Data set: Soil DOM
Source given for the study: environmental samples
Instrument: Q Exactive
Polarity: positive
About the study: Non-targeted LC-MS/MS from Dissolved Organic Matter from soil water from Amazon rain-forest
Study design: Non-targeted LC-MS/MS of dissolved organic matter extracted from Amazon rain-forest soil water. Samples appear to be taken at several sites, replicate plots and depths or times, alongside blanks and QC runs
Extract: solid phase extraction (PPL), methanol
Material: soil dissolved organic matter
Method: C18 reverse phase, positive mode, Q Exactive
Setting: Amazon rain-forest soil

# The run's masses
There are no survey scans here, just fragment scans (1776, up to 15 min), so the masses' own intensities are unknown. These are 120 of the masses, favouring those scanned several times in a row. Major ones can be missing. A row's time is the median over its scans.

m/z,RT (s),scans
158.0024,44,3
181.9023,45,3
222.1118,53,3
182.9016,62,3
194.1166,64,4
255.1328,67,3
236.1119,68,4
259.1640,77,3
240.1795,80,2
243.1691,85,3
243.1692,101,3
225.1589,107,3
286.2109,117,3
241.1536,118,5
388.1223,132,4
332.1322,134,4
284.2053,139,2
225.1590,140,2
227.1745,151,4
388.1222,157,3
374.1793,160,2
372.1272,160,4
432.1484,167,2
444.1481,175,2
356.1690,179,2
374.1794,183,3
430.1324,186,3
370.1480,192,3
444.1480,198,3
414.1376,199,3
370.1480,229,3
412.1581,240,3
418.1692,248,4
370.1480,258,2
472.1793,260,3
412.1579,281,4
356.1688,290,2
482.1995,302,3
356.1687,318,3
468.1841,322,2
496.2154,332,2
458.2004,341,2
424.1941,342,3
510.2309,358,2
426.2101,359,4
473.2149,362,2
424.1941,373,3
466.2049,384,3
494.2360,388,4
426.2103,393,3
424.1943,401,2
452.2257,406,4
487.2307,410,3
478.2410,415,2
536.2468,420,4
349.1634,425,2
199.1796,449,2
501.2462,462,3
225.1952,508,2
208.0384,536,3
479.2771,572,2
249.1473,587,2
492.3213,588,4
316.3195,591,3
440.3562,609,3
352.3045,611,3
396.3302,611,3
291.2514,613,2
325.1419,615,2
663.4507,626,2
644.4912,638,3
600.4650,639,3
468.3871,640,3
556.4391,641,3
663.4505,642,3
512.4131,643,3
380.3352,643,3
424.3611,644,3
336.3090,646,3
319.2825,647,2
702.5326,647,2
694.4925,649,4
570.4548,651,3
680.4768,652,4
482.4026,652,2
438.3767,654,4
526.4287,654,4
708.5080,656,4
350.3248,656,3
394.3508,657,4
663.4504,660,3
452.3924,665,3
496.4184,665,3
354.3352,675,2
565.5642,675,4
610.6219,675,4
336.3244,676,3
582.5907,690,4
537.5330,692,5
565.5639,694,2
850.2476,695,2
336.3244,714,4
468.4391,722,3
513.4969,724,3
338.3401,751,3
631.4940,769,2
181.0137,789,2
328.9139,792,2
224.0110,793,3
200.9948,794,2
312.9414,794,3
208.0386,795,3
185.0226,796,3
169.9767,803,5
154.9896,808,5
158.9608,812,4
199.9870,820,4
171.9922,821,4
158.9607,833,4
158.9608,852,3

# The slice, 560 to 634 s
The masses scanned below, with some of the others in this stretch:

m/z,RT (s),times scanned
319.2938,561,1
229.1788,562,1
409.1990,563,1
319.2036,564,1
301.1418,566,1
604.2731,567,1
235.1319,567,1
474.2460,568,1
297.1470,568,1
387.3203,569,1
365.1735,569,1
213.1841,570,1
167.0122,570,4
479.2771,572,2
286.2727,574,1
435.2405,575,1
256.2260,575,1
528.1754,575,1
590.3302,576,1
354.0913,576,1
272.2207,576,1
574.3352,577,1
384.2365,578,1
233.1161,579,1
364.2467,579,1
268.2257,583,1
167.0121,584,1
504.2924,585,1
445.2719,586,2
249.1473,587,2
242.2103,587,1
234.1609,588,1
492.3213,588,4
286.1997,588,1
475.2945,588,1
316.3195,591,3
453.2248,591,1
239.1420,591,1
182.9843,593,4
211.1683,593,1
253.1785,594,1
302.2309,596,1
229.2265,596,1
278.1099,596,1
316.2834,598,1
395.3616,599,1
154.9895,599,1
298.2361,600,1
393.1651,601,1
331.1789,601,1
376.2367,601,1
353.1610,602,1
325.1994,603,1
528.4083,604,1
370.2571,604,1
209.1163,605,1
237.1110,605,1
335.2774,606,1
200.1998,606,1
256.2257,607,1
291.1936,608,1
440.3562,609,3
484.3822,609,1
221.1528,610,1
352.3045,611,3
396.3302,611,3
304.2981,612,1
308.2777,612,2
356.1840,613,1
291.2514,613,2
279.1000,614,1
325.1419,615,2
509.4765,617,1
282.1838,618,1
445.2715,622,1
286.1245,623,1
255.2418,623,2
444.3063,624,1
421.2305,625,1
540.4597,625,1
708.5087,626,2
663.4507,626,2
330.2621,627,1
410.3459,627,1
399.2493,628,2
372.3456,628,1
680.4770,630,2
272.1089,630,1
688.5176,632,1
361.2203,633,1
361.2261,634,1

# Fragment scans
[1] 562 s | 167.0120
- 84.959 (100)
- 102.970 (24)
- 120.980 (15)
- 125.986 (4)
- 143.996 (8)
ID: Likely inorganic or metal-containing ion.

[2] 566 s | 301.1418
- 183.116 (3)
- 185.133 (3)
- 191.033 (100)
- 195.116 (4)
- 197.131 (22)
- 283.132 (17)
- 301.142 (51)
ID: Ion formula probably C18H21O4+.
Assigned peaks:
  301.142 = precursor
  283.132 = C18H19O3+ (loss of H2O)
  197.131 = C15H17+ (loss of C3H4O4)
  191.033 = C10H7O4+ (loss of C8H14)

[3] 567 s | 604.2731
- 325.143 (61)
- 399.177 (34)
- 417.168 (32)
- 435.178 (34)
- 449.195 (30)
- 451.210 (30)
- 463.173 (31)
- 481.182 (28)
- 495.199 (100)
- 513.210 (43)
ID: Mass differences fit C3H9NO2 to 513.210.

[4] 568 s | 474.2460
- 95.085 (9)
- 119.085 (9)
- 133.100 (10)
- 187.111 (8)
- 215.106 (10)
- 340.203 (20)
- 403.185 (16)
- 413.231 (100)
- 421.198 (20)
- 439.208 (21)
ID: Ion formula probably C26H36NO7+.
Assigned peaks:
  439.208 = C26H31O6+ (loss of H2O + NH3)
  421.198 = C26H29O5+ (loss of 2 H2O + NH3)
  413.231 = C25H33O5+ (loss of CH3NO2)
  340.203 = C25H26N+
  215.106 = C14H15O2+
  187.111 = C13H15O+
  133.100 = C10H13+
  119.085 = C9H11+
  95.085 = C7H11+

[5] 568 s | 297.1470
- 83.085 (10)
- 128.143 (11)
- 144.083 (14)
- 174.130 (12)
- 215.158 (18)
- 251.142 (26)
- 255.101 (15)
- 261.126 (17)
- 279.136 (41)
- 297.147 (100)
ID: Composition C19H21O3+; not identified further.
Assigned peaks:
  297.147 = precursor
  279.136 = C19H19O2+ (loss of H2O)
  261.126 = C19H17O+ (loss of 2 H2O)
  255.101 = C16H15O3+ (loss of C3H6)
  251.142 = C18H19O+ (loss of CH2O2)
  83.085 = C6H11+

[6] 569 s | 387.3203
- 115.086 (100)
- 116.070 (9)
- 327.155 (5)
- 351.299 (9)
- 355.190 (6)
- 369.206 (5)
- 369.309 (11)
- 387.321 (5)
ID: [M+H]+ of C21H42N2O4; a weak lead is 3-hydroxyhexadecanoyl ornithine, CCCCCCCCCCCCCC(O)CC(=O)NC(CCCN)C(=O)O or something close to it.
Assigned peaks:
  387.321 = precursor
  369.309 = C21H41N2O3+ (loss of H2O)
  351.299 = C21H39N2O2+ (loss of 2 H2O)
  116.070 = C5H10NO2+
  115.086 = C5H11N2O+

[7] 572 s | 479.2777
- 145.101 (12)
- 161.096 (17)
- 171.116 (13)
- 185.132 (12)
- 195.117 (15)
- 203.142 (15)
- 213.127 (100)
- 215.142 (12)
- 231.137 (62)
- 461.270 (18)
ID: Composition C30H39O5+; not identified further.
Assigned peaks:
  231.137 = C15H19O2+
  215.142 = C15H19O+
  213.127 = C15H17O+
  203.142 = C14H19O+
  195.117 = C15H15+
  185.132 = C14H17+
  171.116 = C13H15+
  161.096 = C11H13O+
  145.101 = C11H13+

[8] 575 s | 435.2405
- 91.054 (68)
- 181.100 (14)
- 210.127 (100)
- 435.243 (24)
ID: Likely formula C30H30N2O ([M+H]+, ion C30H31N2O+).
Structure candidates for C30H30N2O [M+H]+, most likely first:
  N,N-dibenzyl-2-(dibenzylamino)acetamide, O=C(CN(Cc1ccccc1)Cc1ccccc1)N(Cc1ccccc1)Cc1ccccc1, p=10%
  none of these, p=90%
Assigned peaks:
  435.243 = precursor
  210.127 = C15H16N+
  181.100 = C14H13+
  91.054 = C7H7+

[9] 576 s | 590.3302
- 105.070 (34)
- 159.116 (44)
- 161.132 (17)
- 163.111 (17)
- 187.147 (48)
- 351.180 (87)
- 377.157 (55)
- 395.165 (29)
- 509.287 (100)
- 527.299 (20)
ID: Likely formula C32H44O9 ([M+NH4]+, ion C32H48NO9+).
Assigned peaks:
  527.299 = C31H43O7+ (loss of CH5NO2)
  509.287 = C31H41O6+
  377.157 = C20H25O7+
  351.180 = C19H27O6+
  187.147 = C14H19+
  163.111 = C11H15O+
  161.132 = C12H17+
  159.116 = C12H15+
  105.070 = C8H9+

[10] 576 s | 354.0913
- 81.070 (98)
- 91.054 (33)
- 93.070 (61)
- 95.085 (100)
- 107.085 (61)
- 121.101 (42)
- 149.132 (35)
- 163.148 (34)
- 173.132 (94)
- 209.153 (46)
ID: Small ions: 149.132 C11H17+, 121.101 C9H13+, 107.085 C8H11+, 95.085 C7H11+, 93.070 C7H9+, 91.054 C7H7+, 81.070 C6H9+. Possible markers: 91.054 (benzyl or tropylium). Ranked ion formulas (unconfirmed): C17H21ClNO3S+ 0.15.

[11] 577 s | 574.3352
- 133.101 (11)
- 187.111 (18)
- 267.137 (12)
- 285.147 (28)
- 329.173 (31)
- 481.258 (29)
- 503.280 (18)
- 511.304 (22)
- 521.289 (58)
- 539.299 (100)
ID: Likely formula C32H44O8 ([M+NH4]+, ion C32H48NO8+).
Assigned peaks:
  539.299 = C32H43O7+ (loss of H2O + NH3)
  521.289 = C32H41O6+ (loss of 2 H2O + NH3)
  511.304 = C31H43O6+ (loss of CH5NO2)
  481.258 = C29H37O6+
  329.173 = C20H25O4+
  285.147 = C18H21O3+
  267.137 = C18H19O2+
  187.111 = C13H15O+
  133.101 = C10H13+

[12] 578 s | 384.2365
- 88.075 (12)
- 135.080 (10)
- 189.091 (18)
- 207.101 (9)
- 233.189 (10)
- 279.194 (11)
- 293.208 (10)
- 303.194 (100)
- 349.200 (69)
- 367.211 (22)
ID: Composition C20H34NO6+; not identified further.
Assigned peaks:
  367.211 = C20H31O6+ (loss of NH3)
  349.200 = C20H29O5+ (loss of H2O + NH3)
  303.194 = C19H27O3+
  279.194 = C17H27O3+ (loss of C3H7NO3)
  233.189 = C16H25O+ (loss of C4H9NO5)
  207.101 = C12H15O3+ (loss of C8H19NO3)
  189.091 = C12H13O2+
  135.080 = C9H11O+

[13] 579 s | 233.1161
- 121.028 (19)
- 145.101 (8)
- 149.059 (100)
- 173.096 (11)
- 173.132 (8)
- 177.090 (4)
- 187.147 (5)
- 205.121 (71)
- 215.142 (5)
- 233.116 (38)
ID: Composition C14H17O3+; not identified further.
Assigned peaks:
  233.116 = precursor
  205.121 = C13H17O2+ (loss of CO)
  173.096 = C12H13O+ (loss of C2H4O2)
  149.059 = C9H9O2+ (loss of C5H8O)
  145.101 = C11H13+ (loss of C3H4O3)
  121.028 = C7H5O2+ (loss of C7H12O)

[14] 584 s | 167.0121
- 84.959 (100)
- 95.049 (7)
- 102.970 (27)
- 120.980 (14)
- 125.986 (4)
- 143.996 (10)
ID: Likely inorganic or metal-containing ion.

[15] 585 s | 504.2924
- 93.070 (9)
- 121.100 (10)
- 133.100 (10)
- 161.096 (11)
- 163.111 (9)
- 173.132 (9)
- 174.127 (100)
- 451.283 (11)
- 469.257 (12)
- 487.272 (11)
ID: Ion formula probably C28H42NO7+. A better scan would help confirm this.
Assigned peaks:
  469.257 = C28H37O6+ (loss of H2O + NH3)
  174.127 = C12H16N+
  173.132 = C13H17+
  163.111 = C11H15O+
  161.096 = C11H13O+
  133.100 = C10H13+
  121.100 = C9H13+
  93.070 = C7H9+

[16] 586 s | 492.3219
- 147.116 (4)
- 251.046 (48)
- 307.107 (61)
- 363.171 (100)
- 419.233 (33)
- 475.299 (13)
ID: [M+NH4]+ of C28H43O4P; best candidate, uncertain: bis(2,4-ditert-butylphenyl) hydrogen phosphate, CC(C)(C)c1ccc(OP(=O)(O)Oc2ccc(C(C)(C)C)cc2C(C)(C)C)c(C(C)(C)C)c1.
Structure candidates for C28H43O4P [M+NH4]+, most likely first:
  bis(2,4-ditert-butylphenyl) hydrogen phosphate, CC(C)(C)c1ccc(OP(=O)(O)Oc2ccc(C(C)(C)C)cc2C(C)(C)C)c(C(C)(C)C)c1, p=62%
  bis(2,6-ditert-butylphenyl) hydrogen phosphate, CC(C)(C)c1cccc(C(C)(C)C)c1OP(=O)(O)Oc1c(C(C)(C)C)cccc1C(C)(C)C, p=4%
  bis(3,5-ditert-butylphenyl) hydrogen phosphate, CC(C)(C)c1cc(OP(=O)(O)Oc2cc(C(C)(C)C)cc(C(C)(C)C)c2)cc(C(C)(C)C)c1, p=3%
  none of these, p=31%
Assigned peaks:
  419.233 = C24H36O4P+ (loss of C4H11N)
  363.171 = C20H28O4P+ (loss of C8H19N)
  307.107 = C16H20O4P+ (loss of C12H27N)
  251.046 = C12H12O4P+
  147.116 = C11H15+

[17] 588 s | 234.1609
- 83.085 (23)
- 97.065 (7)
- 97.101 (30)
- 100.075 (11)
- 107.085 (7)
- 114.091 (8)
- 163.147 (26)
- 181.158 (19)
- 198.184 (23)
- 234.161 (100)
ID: [M+H]+ of C12H24ClNO; a weak lead is 12-chlorododecanamide, NC(=O)CCCCCCCCCCCCl or something close to it.
Assigned peaks:
  234.161 = precursor
  198.184 = C12H24NO+ (loss of HCl)
  114.091 = C6H12NO+ (loss of C6H13Cl)
  107.085 = C8H11+
  100.075 = C5H10NO+ (loss of C7H15Cl)
  97.101 = C7H13+ (loss of C5H12ClNO)
  97.065 = C6H9O+
  83.085 = C6H11+ (loss of C6H14ClNO)

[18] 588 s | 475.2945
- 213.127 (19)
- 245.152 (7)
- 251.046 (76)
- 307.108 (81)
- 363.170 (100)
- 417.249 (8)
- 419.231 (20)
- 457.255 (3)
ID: Comes out with scan 16, and together they fit one molecule, C28H43O4P, as [M+NH4]+ there and [M+H]+ here. [M+H]+ of C28H43O4P; best candidate, uncertain: bis(2,4-ditert-butylphenyl) hydrogen phosphate, CC(C)(C)c1ccc(OP(=O)(O)Oc2ccc(C(C)(C)C)cc2C(C)(C)C)c(C(C)(C)C)c1.
Structure candidates for C28H43O4P [M+H]+, most likely first:
  bis(2,4-ditert-butylphenyl) hydrogen phosphate, CC(C)(C)c1ccc(OP(=O)(O)Oc2ccc(C(C)(C)C)cc2C(C)(C)C)c(C(C)(C)C)c1, p=57%
  none of these, p=43%
Assigned peaks:
  363.170 = C20H28O4P+ (loss of C8H16)
  307.108 = C16H20O4P+ (loss of C12H24)
  251.046 = C12H12O4P+
  213.127 = C15H17O+

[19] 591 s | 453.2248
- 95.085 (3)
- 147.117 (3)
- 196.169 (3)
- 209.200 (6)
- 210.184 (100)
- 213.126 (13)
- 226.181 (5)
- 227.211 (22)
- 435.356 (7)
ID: Ion formula probably C27H33O6+. This ion alone may not settle the call. Much of the strong signal is not assigned to this ion.

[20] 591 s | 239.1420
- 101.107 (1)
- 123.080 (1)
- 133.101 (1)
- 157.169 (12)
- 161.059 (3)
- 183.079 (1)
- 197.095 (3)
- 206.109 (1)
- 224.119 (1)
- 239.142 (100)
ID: Ion formula probably C17H19O+. The call may need more than this one scan.

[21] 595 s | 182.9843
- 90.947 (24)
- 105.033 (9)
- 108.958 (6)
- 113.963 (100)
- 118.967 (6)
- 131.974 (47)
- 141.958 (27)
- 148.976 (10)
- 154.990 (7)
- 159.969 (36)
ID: Probably not a sample metabolite as such: iron adduct ion, FeC5H7N2O2+.

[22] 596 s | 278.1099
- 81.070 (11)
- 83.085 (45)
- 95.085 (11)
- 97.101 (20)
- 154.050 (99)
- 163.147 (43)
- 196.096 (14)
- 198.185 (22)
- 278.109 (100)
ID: Ion formula probably C12H25BrNO+. A better scan would help confirm this.

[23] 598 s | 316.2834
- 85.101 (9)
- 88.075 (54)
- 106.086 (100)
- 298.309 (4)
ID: Likely formula C18H37NO3 ([M+H]+, ion C18H38NO3+).
Structure candidates for C18H37NO3 [M+H]+, most likely first:
  N,N-bis(2-hydroxyethyl)tetradecanamide, CCCCCCCCCCCCCC(=O)N(CCO)CCO, p=45%
  none of these, p=55%
Assigned peaks:
  106.086 = C4H12NO2+
  88.075 = C4H10NO+
  85.101 = C6H13+

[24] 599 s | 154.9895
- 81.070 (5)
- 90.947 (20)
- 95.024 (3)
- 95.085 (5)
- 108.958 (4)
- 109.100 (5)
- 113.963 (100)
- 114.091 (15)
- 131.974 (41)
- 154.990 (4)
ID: Probably not a sample metabolite as such: iron adduct ion, FeC4H7N2O+.

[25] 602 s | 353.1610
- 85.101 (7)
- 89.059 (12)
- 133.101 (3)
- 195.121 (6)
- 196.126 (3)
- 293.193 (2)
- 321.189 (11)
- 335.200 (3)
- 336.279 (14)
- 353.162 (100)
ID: Composition C22H22N2NaO+; not identified further. This ion alone may not settle the call.

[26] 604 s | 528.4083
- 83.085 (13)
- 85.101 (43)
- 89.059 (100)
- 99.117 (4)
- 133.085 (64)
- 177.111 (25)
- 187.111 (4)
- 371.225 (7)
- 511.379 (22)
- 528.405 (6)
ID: [M+NH4]+ of C26H54O9; a weak lead is CCCCCCCCCCOCCOCCOCCOCCOCCOCCOCCOCCO or something close to it.
Assigned peaks:
  528.405 = precursor
  371.225 = C16H35O9+ (loss of C10H23N)
  187.111 = C13H15O+
  177.111 = C8H17O4+
  133.085 = C6H13O3+
  99.117 = C7H15+
  89.059 = C4H9O2+
  85.101 = C6H13+
  83.085 = C6H11+

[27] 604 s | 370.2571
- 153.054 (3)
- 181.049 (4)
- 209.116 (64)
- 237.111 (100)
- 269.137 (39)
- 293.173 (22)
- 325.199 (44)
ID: Ion formula probably C20H36NO5+.
Assigned peaks:
  325.199 = C18H29O5+ (loss of C2H7N)
  293.173 = C17H25O4+
  269.137 = C14H21O5+ (loss of C6H15N)
  209.116 = C12H17O3+ (loss of C8H19NO2)

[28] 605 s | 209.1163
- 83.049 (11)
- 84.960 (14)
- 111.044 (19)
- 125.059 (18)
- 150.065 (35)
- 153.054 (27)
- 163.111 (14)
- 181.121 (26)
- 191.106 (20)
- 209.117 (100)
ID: Composition C12H17O3+; not identified further.
Assigned peaks:
  209.117 = precursor
  191.106 = C12H15O2+ (loss of H2O)
  181.121 = C11H17O2+ (loss of CO)
  163.111 = C11H15O+ (loss of CH2O2)
  153.054 = C8H9O3+ (loss of C4H8)
  125.059 = C7H9O2+ (loss of C5H8O)
  111.044 = C6H7O2+ (loss of C6H10O)
  83.049 = C5H7O+ (loss of C7H10O2)

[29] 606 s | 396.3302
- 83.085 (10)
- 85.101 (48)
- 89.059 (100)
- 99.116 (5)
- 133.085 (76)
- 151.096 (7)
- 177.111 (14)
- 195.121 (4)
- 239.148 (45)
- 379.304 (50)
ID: [M+NH4]+ of C20H42O6; a weak lead is 2-[2-[2-[2-(2-decoxyethoxy)ethoxy]ethoxy]ethoxy]ethanol, CCCCCCCCCCOCCOCCOCCOCCOCCO or something close to it.
Assigned peaks:
  379.304 = C20H43O6+ (loss of NH3)
  239.148 = C10H23O6+ (loss of C10H23N)
  195.121 = C8H19O5+
  177.111 = C8H17O4+
  151.096 = C6H15O4+
  133.085 = C6H13O3+
  99.116 = C7H15+
  89.059 = C4H9O2+
  85.101 = C6H13+
  83.085 = C6H11+

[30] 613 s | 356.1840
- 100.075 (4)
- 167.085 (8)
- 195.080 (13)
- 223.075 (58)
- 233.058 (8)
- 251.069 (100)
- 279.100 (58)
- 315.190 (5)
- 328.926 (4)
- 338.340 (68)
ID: Ion formula probably C21H26NO4+. Much of the strong signal is not assigned to this ion.

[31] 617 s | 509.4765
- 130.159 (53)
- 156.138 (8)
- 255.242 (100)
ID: Composition C30H61N4O2+; not identified further.
Assigned peaks:
  255.242 = C15H31N2O+
  156.138 = C9H18NO+
  130.159 = C8H20N+

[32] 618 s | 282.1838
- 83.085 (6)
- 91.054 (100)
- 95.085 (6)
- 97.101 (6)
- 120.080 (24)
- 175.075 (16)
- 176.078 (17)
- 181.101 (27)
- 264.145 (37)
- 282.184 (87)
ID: Likely formula C19H23NO ([M+H]+, ion C19H24NO+).
Assigned peaks:
  282.184 = precursor
  181.101 = C14H13+ (loss of C5H11NO)
  120.080 = C8H10N+ (loss of C11H14O)
  97.101 = C7H13+ (loss of C12H11NO)
  95.085 = C7H11+ (loss of C12H13NO)
  91.054 = C7H7+ (loss of C12H17NO)
  83.085 = C6H11+ (loss of C13H13NO)

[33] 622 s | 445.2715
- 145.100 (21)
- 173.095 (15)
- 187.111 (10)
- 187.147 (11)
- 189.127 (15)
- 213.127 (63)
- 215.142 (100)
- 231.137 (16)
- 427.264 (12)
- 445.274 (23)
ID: Ion formula probably C30H37O3+.
Assigned peaks:
  445.274 = precursor
  231.137 = C15H19O2+
  215.142 = C15H19O+
  213.127 = C15H17O+
  189.127 = C13H17O+
  187.147 = C14H19+
  187.111 = C13H15O+
  173.095 = C12H13O+
  145.100 = C11H13+

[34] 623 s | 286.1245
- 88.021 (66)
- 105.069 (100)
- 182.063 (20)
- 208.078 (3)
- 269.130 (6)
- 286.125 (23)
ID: Likely formula C17H19NOS ([M+H]+, ion C17H20NOS+). Likely class: Benzene and substituted derivatives.
Structure candidates for C17H19NOS [M+H]+, most likely first:
  CC(c1ccccc1)c1ccc(OC(=S)N(C)C)cc1 (in silico), p=10%
  none of these, p=90%
Assigned peaks:
  286.125 = precursor
  182.063 = C9H12NOS+ (loss of C8H8)
  105.069 = C8H9+ (loss of C9H11NOS)
  88.021 = C3H6NS+ (loss of C14H14O)

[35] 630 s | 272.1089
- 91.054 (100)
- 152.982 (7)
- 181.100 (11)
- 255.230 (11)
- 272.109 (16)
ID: Composition C16H18NOS+; not identified further. Likely class: Benzene and substituted derivatives.
Assigned peaks:
  272.109 = precursor
  181.100 = C14H13+ (loss of C2H5NOS)
  91.054 = C7H7+ (loss of C9H11NOS)

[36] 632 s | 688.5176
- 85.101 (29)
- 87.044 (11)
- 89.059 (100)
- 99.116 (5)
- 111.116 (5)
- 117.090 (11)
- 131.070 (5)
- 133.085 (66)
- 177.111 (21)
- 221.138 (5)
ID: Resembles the [M+NH4]+ spectrum of Polidocanol (CCCCCCCCCCCCOCCOCCOCCOCCOCCOCCOCCOCCOCCO, m/z 600.4681); the precursor differs by +C4H8O2. Likely C34H70O12, observed as [M+NH4]+. Treat the relationship as a lead only.
Assigned peaks:
  221.138 = C10H21O5+
  177.111 = C8H17O4+
  133.085 = C6H13O3+
  131.070 = C6H11O3+
  117.090 = C6H13O2+
  111.116 = C8H15+
  99.116 = C7H15+
  89.059 = C4H9O2+
  87.044 = C4H7O2+
  85.101 = C6H13+

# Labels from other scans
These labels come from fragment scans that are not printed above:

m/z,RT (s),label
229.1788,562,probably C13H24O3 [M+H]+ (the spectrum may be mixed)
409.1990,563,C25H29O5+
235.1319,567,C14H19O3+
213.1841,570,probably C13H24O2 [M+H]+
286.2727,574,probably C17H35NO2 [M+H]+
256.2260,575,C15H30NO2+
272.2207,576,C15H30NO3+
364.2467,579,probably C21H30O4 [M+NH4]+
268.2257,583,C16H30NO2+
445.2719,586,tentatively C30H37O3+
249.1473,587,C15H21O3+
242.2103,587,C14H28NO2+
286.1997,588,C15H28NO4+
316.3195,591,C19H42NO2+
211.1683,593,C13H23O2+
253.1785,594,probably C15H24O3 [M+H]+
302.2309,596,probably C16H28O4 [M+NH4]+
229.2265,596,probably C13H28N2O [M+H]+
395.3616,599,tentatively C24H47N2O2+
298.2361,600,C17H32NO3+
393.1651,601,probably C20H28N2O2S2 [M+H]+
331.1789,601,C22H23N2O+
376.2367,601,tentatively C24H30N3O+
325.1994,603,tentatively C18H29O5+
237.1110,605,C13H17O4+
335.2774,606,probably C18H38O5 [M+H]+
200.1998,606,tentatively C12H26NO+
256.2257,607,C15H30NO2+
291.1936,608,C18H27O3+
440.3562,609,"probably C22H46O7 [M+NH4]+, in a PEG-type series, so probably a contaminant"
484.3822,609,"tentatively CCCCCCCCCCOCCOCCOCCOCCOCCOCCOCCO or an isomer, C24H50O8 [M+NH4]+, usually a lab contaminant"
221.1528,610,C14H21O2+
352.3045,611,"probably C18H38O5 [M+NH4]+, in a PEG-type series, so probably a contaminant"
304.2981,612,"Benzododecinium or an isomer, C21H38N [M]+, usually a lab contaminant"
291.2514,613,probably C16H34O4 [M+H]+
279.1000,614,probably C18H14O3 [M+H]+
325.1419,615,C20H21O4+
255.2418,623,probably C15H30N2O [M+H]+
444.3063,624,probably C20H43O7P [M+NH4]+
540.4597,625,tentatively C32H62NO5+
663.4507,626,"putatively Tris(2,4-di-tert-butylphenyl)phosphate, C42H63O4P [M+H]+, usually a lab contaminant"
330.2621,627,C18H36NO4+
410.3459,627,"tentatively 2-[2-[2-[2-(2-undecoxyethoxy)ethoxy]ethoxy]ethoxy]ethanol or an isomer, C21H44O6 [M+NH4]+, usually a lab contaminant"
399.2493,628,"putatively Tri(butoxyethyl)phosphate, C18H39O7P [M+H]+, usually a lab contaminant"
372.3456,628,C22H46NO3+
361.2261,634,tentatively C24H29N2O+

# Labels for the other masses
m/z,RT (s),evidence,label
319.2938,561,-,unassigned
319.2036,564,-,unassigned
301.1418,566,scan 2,tentatively C18H21O4+
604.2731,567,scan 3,unassigned
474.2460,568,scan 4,tentatively C26H36NO7+
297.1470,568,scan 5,C19H21O3+
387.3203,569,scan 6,"tentatively 3-hydroxyhexadecanoyl ornithine or an isomer, C21H42N2O4 [M+H]+"
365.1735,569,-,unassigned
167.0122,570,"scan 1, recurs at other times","probably an inorganic or metal-containing ion (perhaps background, or a peak's tail)"
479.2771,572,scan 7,C30H39O5+
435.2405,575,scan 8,probably C30H30N2O [M+H]+
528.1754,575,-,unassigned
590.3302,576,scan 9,probably C32H44O9 [M+NH4]+
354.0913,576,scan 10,unassigned
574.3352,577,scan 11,probably C32H44O8 [M+NH4]+
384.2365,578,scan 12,C20H34NO6+
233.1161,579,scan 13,C14H17O3+
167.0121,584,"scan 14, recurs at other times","probably an inorganic or metal-containing ion (perhaps background, or a peak's tail)"
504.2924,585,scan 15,tentatively C28H42NO7+
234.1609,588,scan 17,"tentatively 12-chlorododecanamide or an isomer, C12H24ClNO [M+H]+"
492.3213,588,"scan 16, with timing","probably [M+NH4]+ of the molecule that gives 475.2945 (C28H43O4P), usually a lab contaminant"
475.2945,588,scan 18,"tentatively bis(2,4-ditert-butylphenyl) hydrogen phosphate, C28H43O4P [M+H]+, usually a lab contaminant"
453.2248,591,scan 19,tentatively C27H33O6+ (the spectrum may be mixed)
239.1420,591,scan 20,tentatively C17H19O+
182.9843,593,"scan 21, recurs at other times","probably an iron adduct ion (perhaps background, or a peak's tail)"
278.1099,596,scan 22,tentatively C12H25BrNO+
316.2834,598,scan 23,probably C18H37NO3 [M+H]+
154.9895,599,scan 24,probably an iron adduct ion
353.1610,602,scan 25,probably C22H22N2NaO+
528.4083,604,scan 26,"tentatively CCCCCCCCCCOCCOCCOCCOCCOCCOCCOCCOCCO or an isomer, C26H54O9 [M+NH4]+, usually a lab contaminant"
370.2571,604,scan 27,tentatively C20H36NO5+
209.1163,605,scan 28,C12H17O3+
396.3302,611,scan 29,"tentatively 2-[2-[2-[2-(2-decoxyethoxy)ethoxy]ethoxy]ethoxy]ethanol or an isomer, C20H42O6 [M+NH4]+, usually a lab contaminant"
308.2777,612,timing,probably [M+NH4]+ of the molecule that gives 291.2514 (C16H34O4)
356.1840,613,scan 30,tentatively C21H26NO4+ (the spectrum may be mixed)
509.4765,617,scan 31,C30H61N4O2+
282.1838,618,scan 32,probably C19H23NO [M+H]+
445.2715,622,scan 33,tentatively C30H37O3+
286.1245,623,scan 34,probably C17H19NOS [M+H]+
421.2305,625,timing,"probably [M+Na]+ of the molecule that gives 399.2493 (putatively Tri(butoxyethyl)phosphate), usually a lab contaminant"
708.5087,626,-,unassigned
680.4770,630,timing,"probably [M+NH4]+ of the molecule that gives 663.4507 (putatively Tris(2,4-di-tert-butylphenyl)phosphate), usually a lab contaminant"
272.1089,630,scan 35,C16H18NOS+
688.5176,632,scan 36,"probably C34H70O12 [M+NH4]+, in a PEG-type series, so probably a contaminant"
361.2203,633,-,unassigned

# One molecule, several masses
- At 588 s, 2 masses probably come from one molecule, tentatively bis(2,4-ditert-butylphenyl) hydrogen phosphate (C28H43O4P), usually a lab contaminant: 475.2945 [M+H]+ and 492.3213 [M+NH4]+.
- At 613 s, 2 masses probably come from one molecule, C16H34O4: 291.2514 [M+H]+ and 308.2777 [M+NH4]+.
- At 626 s, 2 masses probably come from one molecule, putatively Tris(2,4-di-tert-butylphenyl)phosphate (C42H63O4P), usually a lab contaminant: 663.4507 [M+H]+ and 680.4770 [M+NH4]+.
- At 628 s, 2 masses probably come from one molecule, putatively Tri(butoxyethyl)phosphate (C18H39O7P), usually a lab contaminant: 399.2493 [M+H]+ and 421.2305 [M+Na]+.